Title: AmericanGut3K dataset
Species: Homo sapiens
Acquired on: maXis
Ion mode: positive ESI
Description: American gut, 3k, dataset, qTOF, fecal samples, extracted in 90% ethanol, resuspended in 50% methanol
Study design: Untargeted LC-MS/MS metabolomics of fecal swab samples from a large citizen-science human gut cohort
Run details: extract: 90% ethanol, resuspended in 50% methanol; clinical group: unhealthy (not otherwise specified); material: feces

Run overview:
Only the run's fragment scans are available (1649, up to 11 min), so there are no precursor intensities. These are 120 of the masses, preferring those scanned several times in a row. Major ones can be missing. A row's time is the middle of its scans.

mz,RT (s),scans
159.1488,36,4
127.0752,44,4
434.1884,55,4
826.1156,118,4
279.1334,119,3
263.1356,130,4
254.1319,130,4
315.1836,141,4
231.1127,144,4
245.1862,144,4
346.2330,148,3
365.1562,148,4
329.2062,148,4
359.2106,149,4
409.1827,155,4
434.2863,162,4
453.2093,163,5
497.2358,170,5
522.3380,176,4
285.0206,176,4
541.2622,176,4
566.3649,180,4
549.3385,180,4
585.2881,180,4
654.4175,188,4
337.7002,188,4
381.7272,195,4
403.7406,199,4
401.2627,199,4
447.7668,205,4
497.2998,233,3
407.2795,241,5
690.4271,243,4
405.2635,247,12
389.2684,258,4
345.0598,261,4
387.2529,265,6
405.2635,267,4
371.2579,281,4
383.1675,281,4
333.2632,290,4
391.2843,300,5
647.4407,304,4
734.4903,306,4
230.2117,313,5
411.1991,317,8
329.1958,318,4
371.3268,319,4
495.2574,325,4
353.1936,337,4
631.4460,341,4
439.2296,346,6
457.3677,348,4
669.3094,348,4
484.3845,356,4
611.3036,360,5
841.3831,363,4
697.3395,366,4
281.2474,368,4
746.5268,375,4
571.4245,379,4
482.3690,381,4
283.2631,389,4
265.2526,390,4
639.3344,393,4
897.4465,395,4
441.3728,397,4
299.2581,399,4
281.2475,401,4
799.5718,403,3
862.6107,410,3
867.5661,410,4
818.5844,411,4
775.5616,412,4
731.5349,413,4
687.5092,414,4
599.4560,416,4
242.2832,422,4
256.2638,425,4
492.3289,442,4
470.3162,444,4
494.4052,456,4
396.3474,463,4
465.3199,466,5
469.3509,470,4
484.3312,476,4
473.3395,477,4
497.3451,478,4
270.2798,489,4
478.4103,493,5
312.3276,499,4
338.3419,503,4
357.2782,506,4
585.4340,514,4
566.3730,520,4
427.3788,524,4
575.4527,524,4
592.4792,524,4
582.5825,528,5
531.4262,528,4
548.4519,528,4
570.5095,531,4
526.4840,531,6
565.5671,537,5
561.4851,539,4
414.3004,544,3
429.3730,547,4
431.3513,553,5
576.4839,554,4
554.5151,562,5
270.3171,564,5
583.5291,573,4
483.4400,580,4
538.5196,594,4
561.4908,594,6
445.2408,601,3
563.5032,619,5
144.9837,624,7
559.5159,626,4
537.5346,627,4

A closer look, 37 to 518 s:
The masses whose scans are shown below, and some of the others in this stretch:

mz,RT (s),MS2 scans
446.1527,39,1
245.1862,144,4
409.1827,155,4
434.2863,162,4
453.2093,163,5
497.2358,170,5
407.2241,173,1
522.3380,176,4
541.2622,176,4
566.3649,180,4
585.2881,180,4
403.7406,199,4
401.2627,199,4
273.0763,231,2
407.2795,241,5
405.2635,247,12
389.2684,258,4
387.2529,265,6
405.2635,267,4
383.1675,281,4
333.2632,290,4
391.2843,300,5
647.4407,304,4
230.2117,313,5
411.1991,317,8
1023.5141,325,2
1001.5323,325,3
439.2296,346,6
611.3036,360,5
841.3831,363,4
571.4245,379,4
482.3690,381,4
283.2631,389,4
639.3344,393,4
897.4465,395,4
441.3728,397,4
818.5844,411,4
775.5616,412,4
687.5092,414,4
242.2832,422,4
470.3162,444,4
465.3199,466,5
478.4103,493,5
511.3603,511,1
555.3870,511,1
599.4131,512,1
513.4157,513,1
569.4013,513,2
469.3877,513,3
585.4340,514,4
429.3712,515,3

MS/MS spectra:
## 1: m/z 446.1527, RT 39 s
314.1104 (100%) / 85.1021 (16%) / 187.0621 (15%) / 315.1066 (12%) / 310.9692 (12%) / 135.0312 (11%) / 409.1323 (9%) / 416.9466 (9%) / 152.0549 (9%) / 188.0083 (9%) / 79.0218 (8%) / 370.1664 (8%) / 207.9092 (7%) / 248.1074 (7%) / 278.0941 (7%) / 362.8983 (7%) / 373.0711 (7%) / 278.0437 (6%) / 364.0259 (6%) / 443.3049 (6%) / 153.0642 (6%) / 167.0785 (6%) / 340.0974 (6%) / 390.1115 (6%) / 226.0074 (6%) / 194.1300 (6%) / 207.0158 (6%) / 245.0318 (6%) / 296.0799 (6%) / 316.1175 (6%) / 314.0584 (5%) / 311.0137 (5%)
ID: Precursor loses C5H8O4 to 314.1104. Low-mass fragments fit 85.1021 C6H13+.

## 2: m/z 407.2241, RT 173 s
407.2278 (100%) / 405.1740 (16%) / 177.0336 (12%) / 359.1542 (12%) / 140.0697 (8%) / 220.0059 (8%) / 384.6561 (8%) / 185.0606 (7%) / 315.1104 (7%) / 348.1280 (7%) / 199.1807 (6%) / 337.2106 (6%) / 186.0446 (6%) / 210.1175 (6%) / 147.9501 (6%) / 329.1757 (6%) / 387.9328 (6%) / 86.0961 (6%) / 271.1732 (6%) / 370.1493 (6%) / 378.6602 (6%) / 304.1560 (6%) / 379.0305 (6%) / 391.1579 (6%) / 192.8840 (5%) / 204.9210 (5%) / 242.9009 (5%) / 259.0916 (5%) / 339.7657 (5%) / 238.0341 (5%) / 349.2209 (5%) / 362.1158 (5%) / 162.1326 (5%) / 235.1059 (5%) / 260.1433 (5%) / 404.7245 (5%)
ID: Precursor loses C6H6 to 329.1757. Low-mass fragments fit 86.0961 C5H12N+. Commonly read as 86.0961 (leucine or isoleucine immonium), though other structures fit.

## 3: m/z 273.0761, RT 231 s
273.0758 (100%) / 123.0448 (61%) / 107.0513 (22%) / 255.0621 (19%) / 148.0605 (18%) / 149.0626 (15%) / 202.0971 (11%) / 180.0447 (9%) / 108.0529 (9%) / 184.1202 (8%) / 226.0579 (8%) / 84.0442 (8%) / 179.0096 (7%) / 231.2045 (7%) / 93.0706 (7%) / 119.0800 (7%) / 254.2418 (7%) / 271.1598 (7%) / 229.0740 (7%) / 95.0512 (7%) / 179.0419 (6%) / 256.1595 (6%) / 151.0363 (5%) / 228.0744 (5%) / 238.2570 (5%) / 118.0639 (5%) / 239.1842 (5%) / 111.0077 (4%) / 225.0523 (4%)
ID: Best ion formula, uncertain: C15H13O5+.

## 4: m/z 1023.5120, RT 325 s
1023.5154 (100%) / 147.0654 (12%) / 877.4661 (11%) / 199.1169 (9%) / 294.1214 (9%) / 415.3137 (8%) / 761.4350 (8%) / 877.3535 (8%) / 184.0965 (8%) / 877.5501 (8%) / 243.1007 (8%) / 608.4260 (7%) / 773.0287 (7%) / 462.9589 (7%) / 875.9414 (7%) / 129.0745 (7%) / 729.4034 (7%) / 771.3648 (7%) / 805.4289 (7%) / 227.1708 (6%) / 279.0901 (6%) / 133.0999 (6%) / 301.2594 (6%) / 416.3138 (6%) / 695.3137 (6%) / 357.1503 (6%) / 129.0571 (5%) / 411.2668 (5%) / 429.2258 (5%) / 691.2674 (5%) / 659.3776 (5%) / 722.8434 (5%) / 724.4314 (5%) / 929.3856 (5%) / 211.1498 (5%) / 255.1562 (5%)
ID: [M+Na]+ of C50H80O20; a weak lead is CC1CCC2(OC1)OC1CC3C4CC=C5CC(OC6OC(CO)C(OC7OC(C)C(O)C(O)C7OC7OCC(O)C(O)C7O)C(O)C6OC6OC(C)C(O)C(O)C6O)CCC5(C)C4CCC3(C)C1C2C or something close to it. This ion alone may not settle the call. Confidence 0.50.
Peak formulas, by exact mass: 147.0654 C6H11O4+ | 243.1007 C15H15O3+ | 255.1562 C12H24NaO4+ | 294.1214 C17H19NaO3+• | 462.9589 C12H8NaO18+ | 691.2674 C27H47O20+ | 695.3137 C31H51O17+ | 724.4314 C37H65NaO12+• | 761.4350 C38H65O15+ | 805.4289 C41H66NaO14+ | 1023.5154 C50H80NaO20+ precursor

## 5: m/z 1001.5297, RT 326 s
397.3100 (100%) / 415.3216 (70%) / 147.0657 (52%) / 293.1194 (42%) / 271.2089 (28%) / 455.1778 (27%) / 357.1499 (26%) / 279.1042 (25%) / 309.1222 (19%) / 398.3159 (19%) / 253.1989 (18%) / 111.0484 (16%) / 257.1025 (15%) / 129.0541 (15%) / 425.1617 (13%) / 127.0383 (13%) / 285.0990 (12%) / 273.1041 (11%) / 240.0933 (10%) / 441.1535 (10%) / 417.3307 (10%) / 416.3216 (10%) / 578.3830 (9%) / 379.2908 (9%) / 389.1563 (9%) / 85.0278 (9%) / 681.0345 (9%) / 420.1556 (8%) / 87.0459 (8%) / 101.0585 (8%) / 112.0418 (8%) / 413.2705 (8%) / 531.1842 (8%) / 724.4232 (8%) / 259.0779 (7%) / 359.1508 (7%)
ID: Comes out with scan 4, and the two masses fit one molecule, C50H80O20, as [M+Na]+ there and [M+H]+ here. [M+H]+ of C50H80O20; a weak lead is CC1CCC2(OC1)OC1CC3C4CC=C5CC(OC6OC(CO)C(OC7OC(C)C(O)C(O)C7OC7OCC(O)C(O)C7O)C(O)C6OC6OC(C)C(O)C(O)C6O)CCC5(C)C4CCC3(C)C1C2C or something close to it. Confidence 0.51. Likely class: Steroids and steroid derivatives.
Peak formulas, by exact mass: 85.0278 C4H5O2+ | 127.0383 C6H7O3+ | 129.0541 C6H9O3+ | 147.0657 C6H11O4+ | 240.0933 C19H12+• | 257.1025 C12H17O6+ | 357.1499 C24H21O3+ | 359.1508 C20H23O6+ | 397.3100 C27H41O2+ | 413.2705 C26H37O4+ | 415.3216 C27H43O3+ | 425.1617 C24H25O7+ | 441.1535 C24H25O8+
Possible structures for C50H80O20 [M+H]+ (probability): CC1CCC2(OC1)OC1CC3C4CC=C5CC(OC6OC(CO)C(OC7OC(C)C(O)C(O)C7OC7OCC(O)C(O)C7O)C(O)C6OC6OC(C)C(O)C(O)C6O)CCC5(C)C4CCC3(C)C1C2C, p=0.04 | CC1CCC2(OC1)OC1CC3C4CC=C5CC(OC6OC(CO)C(OC7OC(C)C(O)C(OC8OCC(O)C(O)C8O)C7O)C(O)C6OC6OC(C)C(O)C(O)C6O)CCC5(C)C4CCC3(C)C1C2C, p=0.03 | CC1CCC2(OC1)OC1CC3C4CC=C5CC(OC6OC(CO)C(OC7OC(COC8OC(C)C(O)C(O)C8O)C(O)C7O)C(O)C6OC6OC(C)C(O)C(O)C6O)CCC5(C)C4CCC3(C)C1C2C, p=0.03 | other, p=0.90

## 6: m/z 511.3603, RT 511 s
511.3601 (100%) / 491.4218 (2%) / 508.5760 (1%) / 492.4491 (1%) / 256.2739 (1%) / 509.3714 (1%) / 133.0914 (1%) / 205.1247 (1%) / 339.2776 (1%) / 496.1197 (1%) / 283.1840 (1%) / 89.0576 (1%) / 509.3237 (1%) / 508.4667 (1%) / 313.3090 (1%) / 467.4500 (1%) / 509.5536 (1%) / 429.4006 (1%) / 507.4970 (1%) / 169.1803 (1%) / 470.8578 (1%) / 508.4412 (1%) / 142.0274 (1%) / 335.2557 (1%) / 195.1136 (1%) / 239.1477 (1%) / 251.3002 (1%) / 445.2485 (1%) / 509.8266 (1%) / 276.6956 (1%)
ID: Best ion formula, uncertain: C27H52NaO7+. This ion alone may not settle the call.

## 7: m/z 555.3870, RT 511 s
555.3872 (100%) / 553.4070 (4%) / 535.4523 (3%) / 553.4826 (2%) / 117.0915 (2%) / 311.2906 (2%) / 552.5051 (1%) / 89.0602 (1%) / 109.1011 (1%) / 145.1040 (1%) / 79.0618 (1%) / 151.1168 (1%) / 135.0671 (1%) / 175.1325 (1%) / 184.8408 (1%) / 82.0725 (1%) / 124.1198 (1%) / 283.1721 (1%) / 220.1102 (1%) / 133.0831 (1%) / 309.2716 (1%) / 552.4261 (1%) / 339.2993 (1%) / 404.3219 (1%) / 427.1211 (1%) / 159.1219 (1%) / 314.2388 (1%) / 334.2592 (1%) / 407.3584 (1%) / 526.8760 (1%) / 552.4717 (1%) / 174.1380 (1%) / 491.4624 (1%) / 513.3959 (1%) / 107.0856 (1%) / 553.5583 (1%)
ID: Composition C29H56NaO8+; not identified further. This ion alone may not settle the call.

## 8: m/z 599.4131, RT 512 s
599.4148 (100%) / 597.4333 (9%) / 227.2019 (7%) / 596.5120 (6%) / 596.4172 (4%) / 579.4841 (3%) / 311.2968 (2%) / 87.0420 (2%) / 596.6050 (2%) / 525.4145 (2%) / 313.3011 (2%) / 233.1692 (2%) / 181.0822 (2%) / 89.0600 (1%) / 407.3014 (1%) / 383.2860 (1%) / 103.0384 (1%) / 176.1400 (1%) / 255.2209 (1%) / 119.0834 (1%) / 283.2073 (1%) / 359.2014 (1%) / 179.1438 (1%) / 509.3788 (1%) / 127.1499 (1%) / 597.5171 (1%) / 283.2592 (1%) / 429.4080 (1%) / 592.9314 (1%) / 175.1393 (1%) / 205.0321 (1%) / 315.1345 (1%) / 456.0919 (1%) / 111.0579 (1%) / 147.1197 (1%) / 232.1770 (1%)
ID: Best ion formula, uncertain: C33H59O9+. This scan alone may not settle the call.

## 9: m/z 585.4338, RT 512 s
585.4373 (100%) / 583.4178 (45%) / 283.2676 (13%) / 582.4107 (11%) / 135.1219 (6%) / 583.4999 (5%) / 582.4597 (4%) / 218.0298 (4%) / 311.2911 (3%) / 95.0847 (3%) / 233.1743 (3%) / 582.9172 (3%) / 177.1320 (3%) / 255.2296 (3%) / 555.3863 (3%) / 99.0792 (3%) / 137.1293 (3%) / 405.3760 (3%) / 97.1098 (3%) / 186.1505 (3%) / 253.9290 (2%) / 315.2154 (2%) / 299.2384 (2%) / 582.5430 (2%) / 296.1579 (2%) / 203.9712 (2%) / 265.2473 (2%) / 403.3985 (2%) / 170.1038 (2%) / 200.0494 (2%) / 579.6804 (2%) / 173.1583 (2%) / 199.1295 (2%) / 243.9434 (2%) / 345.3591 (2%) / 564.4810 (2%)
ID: Best ion formula, uncertain: C33H61O8+. This scan alone may not settle the call.

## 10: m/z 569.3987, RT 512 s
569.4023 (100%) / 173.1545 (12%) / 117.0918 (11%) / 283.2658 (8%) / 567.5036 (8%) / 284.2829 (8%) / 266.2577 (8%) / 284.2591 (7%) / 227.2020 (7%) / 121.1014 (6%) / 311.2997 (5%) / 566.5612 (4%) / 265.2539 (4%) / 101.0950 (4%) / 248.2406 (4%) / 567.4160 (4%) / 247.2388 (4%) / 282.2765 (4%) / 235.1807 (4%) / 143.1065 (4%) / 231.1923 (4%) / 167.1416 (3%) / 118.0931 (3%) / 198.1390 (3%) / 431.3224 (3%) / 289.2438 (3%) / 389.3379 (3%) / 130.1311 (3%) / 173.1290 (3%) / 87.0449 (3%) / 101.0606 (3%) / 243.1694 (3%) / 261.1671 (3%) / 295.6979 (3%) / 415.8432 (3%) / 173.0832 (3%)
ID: Low-mass fragments fit 173.1545 C10H21O2+, 121.1014 C9H13+, 117.0918 C6H13O2+, 101.0606 C5H9O2+, 87.0449 C4H7O2+.

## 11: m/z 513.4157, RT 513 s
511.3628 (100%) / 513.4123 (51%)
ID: Best ion formula, uncertain: C28H58NaO6+. This ion alone may not settle the call. Some main peaks are unassigned, so the spectrum may be mixed.

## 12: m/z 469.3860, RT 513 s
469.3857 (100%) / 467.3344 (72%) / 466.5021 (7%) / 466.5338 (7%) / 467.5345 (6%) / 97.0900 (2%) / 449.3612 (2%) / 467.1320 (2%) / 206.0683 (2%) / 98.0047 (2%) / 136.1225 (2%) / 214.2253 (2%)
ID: Best ion formula, uncertain: C26H54NaO5+. This ion alone may not settle the call.

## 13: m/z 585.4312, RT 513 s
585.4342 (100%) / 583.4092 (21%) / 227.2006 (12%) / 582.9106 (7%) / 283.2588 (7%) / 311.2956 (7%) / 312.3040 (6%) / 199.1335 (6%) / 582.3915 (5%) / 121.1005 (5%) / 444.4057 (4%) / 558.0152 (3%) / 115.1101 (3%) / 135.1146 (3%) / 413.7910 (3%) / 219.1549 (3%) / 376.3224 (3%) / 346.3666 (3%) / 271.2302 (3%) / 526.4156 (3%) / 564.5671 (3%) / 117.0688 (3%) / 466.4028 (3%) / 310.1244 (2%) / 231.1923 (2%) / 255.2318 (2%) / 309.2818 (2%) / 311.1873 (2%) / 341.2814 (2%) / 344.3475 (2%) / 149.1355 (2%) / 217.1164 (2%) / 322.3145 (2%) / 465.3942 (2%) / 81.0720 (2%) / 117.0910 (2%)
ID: Low-mass fragments fit 121.1005 C9H13+.

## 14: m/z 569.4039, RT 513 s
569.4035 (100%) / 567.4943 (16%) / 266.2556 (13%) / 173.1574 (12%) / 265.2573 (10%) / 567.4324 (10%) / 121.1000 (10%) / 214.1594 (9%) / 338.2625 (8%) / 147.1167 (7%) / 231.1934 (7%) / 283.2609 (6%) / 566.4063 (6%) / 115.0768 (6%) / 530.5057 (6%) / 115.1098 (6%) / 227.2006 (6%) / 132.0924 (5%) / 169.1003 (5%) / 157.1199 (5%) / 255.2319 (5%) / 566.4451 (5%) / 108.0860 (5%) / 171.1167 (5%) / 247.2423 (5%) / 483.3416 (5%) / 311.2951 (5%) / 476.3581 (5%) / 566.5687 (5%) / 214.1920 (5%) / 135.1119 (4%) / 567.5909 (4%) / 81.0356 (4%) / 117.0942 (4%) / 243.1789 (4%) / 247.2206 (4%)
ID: Best ion formula, uncertain: C30H58NaO8+. This scan alone may not settle the call.

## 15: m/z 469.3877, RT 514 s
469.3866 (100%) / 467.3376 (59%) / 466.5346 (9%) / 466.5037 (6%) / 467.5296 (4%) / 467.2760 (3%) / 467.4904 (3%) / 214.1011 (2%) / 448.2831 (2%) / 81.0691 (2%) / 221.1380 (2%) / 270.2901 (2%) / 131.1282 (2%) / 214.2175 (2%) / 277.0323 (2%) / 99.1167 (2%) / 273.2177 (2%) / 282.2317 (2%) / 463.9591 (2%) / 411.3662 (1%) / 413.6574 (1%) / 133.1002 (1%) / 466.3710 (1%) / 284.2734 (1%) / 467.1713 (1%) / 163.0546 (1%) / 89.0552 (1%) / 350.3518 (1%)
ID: Best ion formula, uncertain: C26H54NaO5+. This ion alone may not settle the call.

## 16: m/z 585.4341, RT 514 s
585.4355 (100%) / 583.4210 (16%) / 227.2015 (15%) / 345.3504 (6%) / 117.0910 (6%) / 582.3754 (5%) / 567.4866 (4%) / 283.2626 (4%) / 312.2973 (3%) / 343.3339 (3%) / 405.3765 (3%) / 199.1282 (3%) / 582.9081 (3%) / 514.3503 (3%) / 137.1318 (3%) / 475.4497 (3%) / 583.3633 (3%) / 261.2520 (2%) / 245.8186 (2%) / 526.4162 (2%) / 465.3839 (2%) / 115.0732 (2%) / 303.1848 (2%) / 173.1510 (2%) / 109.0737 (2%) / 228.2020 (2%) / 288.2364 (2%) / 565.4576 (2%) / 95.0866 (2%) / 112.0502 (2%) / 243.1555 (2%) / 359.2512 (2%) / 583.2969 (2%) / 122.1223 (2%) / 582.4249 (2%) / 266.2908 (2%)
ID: Best ion formula, uncertain: C33H61O8+. This scan alone may not settle the call.

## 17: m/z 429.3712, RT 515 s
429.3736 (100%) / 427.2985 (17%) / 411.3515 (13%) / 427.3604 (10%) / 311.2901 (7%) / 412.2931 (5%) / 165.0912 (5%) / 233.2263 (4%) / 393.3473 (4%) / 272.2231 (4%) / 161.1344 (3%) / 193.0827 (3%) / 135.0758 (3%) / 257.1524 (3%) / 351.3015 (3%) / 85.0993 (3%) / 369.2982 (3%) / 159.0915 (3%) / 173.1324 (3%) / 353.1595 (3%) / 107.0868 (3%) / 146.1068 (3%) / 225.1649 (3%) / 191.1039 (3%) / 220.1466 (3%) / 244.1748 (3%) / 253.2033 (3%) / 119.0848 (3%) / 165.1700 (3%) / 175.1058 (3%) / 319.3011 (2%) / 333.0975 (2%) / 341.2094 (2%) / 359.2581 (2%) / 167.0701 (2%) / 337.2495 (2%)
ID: Best ion formula, uncertain: C29H49O2+. This scan alone may not settle the call.

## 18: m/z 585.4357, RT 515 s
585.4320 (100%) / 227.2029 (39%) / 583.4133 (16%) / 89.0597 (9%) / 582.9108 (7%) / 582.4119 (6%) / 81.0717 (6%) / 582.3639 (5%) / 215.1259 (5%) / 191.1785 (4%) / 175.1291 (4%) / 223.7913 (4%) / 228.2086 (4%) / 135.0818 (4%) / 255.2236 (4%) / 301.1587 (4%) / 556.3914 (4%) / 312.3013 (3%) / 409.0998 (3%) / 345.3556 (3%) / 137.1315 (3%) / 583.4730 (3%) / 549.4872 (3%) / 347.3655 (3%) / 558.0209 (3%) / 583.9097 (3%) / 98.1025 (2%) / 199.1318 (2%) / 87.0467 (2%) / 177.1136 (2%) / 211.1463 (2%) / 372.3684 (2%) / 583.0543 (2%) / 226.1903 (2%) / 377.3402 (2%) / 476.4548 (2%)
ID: Best ion formula, uncertain: C33H61O8+. This scan alone may not settle the call.

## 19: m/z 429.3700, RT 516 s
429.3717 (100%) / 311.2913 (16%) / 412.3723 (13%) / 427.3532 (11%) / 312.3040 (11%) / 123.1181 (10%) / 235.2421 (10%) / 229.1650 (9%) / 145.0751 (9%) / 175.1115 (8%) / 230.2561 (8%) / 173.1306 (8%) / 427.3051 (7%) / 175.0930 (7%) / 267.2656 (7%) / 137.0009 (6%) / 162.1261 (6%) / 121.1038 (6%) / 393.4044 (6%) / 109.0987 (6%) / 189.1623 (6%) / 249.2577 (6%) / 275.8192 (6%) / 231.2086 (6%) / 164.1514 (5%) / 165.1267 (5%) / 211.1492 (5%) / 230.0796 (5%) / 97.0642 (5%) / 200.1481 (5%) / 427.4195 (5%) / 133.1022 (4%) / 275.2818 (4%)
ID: Best ion formula, uncertain: C29H49O2+. This scan alone may not settle the call.

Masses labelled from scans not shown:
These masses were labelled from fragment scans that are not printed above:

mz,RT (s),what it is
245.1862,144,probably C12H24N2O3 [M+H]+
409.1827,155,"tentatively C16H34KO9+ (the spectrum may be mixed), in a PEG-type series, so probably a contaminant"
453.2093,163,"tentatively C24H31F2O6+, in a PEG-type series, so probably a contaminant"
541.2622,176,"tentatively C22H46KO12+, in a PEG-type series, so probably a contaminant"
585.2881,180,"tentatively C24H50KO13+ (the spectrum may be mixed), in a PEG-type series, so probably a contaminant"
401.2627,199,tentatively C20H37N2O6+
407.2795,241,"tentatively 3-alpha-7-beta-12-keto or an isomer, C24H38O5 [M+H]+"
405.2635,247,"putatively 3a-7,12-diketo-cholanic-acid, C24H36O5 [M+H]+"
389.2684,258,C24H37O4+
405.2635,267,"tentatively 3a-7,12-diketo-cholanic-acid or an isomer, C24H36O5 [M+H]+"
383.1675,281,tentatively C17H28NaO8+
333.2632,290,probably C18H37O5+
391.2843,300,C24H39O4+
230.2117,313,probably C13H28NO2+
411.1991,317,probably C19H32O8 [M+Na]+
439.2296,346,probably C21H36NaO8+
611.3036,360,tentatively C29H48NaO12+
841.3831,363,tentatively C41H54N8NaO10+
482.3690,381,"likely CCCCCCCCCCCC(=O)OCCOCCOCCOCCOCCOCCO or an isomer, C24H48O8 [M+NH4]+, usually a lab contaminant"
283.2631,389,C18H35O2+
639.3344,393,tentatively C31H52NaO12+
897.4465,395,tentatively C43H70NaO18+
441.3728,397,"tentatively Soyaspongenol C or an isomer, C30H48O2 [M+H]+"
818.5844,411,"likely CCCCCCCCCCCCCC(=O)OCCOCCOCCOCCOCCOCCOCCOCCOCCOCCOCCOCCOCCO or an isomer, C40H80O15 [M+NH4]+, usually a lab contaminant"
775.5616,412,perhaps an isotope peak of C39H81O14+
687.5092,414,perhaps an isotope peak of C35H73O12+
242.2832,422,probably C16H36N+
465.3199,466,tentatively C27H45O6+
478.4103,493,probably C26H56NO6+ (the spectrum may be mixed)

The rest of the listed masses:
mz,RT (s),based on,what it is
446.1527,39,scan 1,not assigned
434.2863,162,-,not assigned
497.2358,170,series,"likely an ethoxylated polymer, in a series 44.026 Da apart in neutral mass"
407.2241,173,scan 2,not assigned
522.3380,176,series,"likely an ethoxylated polymer, in a series 44.026 Da apart in neutral mass"
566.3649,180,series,"likely an ethoxylated polymer, in a series 44.026 Da apart in neutral mass"
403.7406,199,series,"likely an ethoxylated polymer, in a series 44.026 Da apart in neutral mass"
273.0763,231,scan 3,tentatively C15H13O5+
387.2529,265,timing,"probably [M+H-H2O]+ of the molecule that gives 405.2635 (tentatively 3a-7,12-diketo-cholanic-acid or an isomer)"
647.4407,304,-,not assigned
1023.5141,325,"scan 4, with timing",probably [M+Na]+ of the molecule that gives 1001.5323 (C50H80O20)
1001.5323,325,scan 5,"tentatively CC1CCC2(OC1)OC1CC3C4CC=C5CC(OC6OC(CO)C(OC7OC(C)C(O)C(O)C7OC7OCC(O)C(O)C7O)C(O)C6OC6OC(C)C(O)C(O)C6O)CCC5(C)C4CCC3(C)C1C2C or an isomer, C50H80O20 [M+H]+"
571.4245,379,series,"likely an ethoxylated polymer, in a series 44.026 Da apart in neutral mass"
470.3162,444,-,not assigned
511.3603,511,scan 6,tentatively C27H52NaO7+
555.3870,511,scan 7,probably C29H56NaO8+
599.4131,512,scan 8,tentatively C33H59O9+
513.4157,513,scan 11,tentatively C28H58NaO6+ (the spectrum may be mixed)
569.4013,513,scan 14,tentatively C30H58NaO8+
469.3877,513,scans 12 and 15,tentatively C26H54NaO5+
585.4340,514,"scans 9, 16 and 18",tentatively C33H61O8+
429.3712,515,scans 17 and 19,tentatively C29H49O2+

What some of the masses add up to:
- At 267 s, 2 masses probably come from one molecule, tentatively 3a-7,12-diketo-cholanic-acid or an isomer (C24H36O5): 405.2635 [M+H]+ and 387.2529 [M+H-H2O]+.
- At 325 s, 2 masses probably come from one molecule, tentatively CC1CCC2(OC1)OC1CC3C4CC=C5CC(OC6OC(CO)C(OC7OC(C)C(O)C(O)C7OC7OCC(O)C(O)C7O)C(O)C6OC6OC(C)C(O)C(O)C6O)CCC5(C)C4CCC3(C)C1C2C or an isomer (C50H80O20): 1001.5323 [M+H]+ and 1023.5141 [M+Na]+.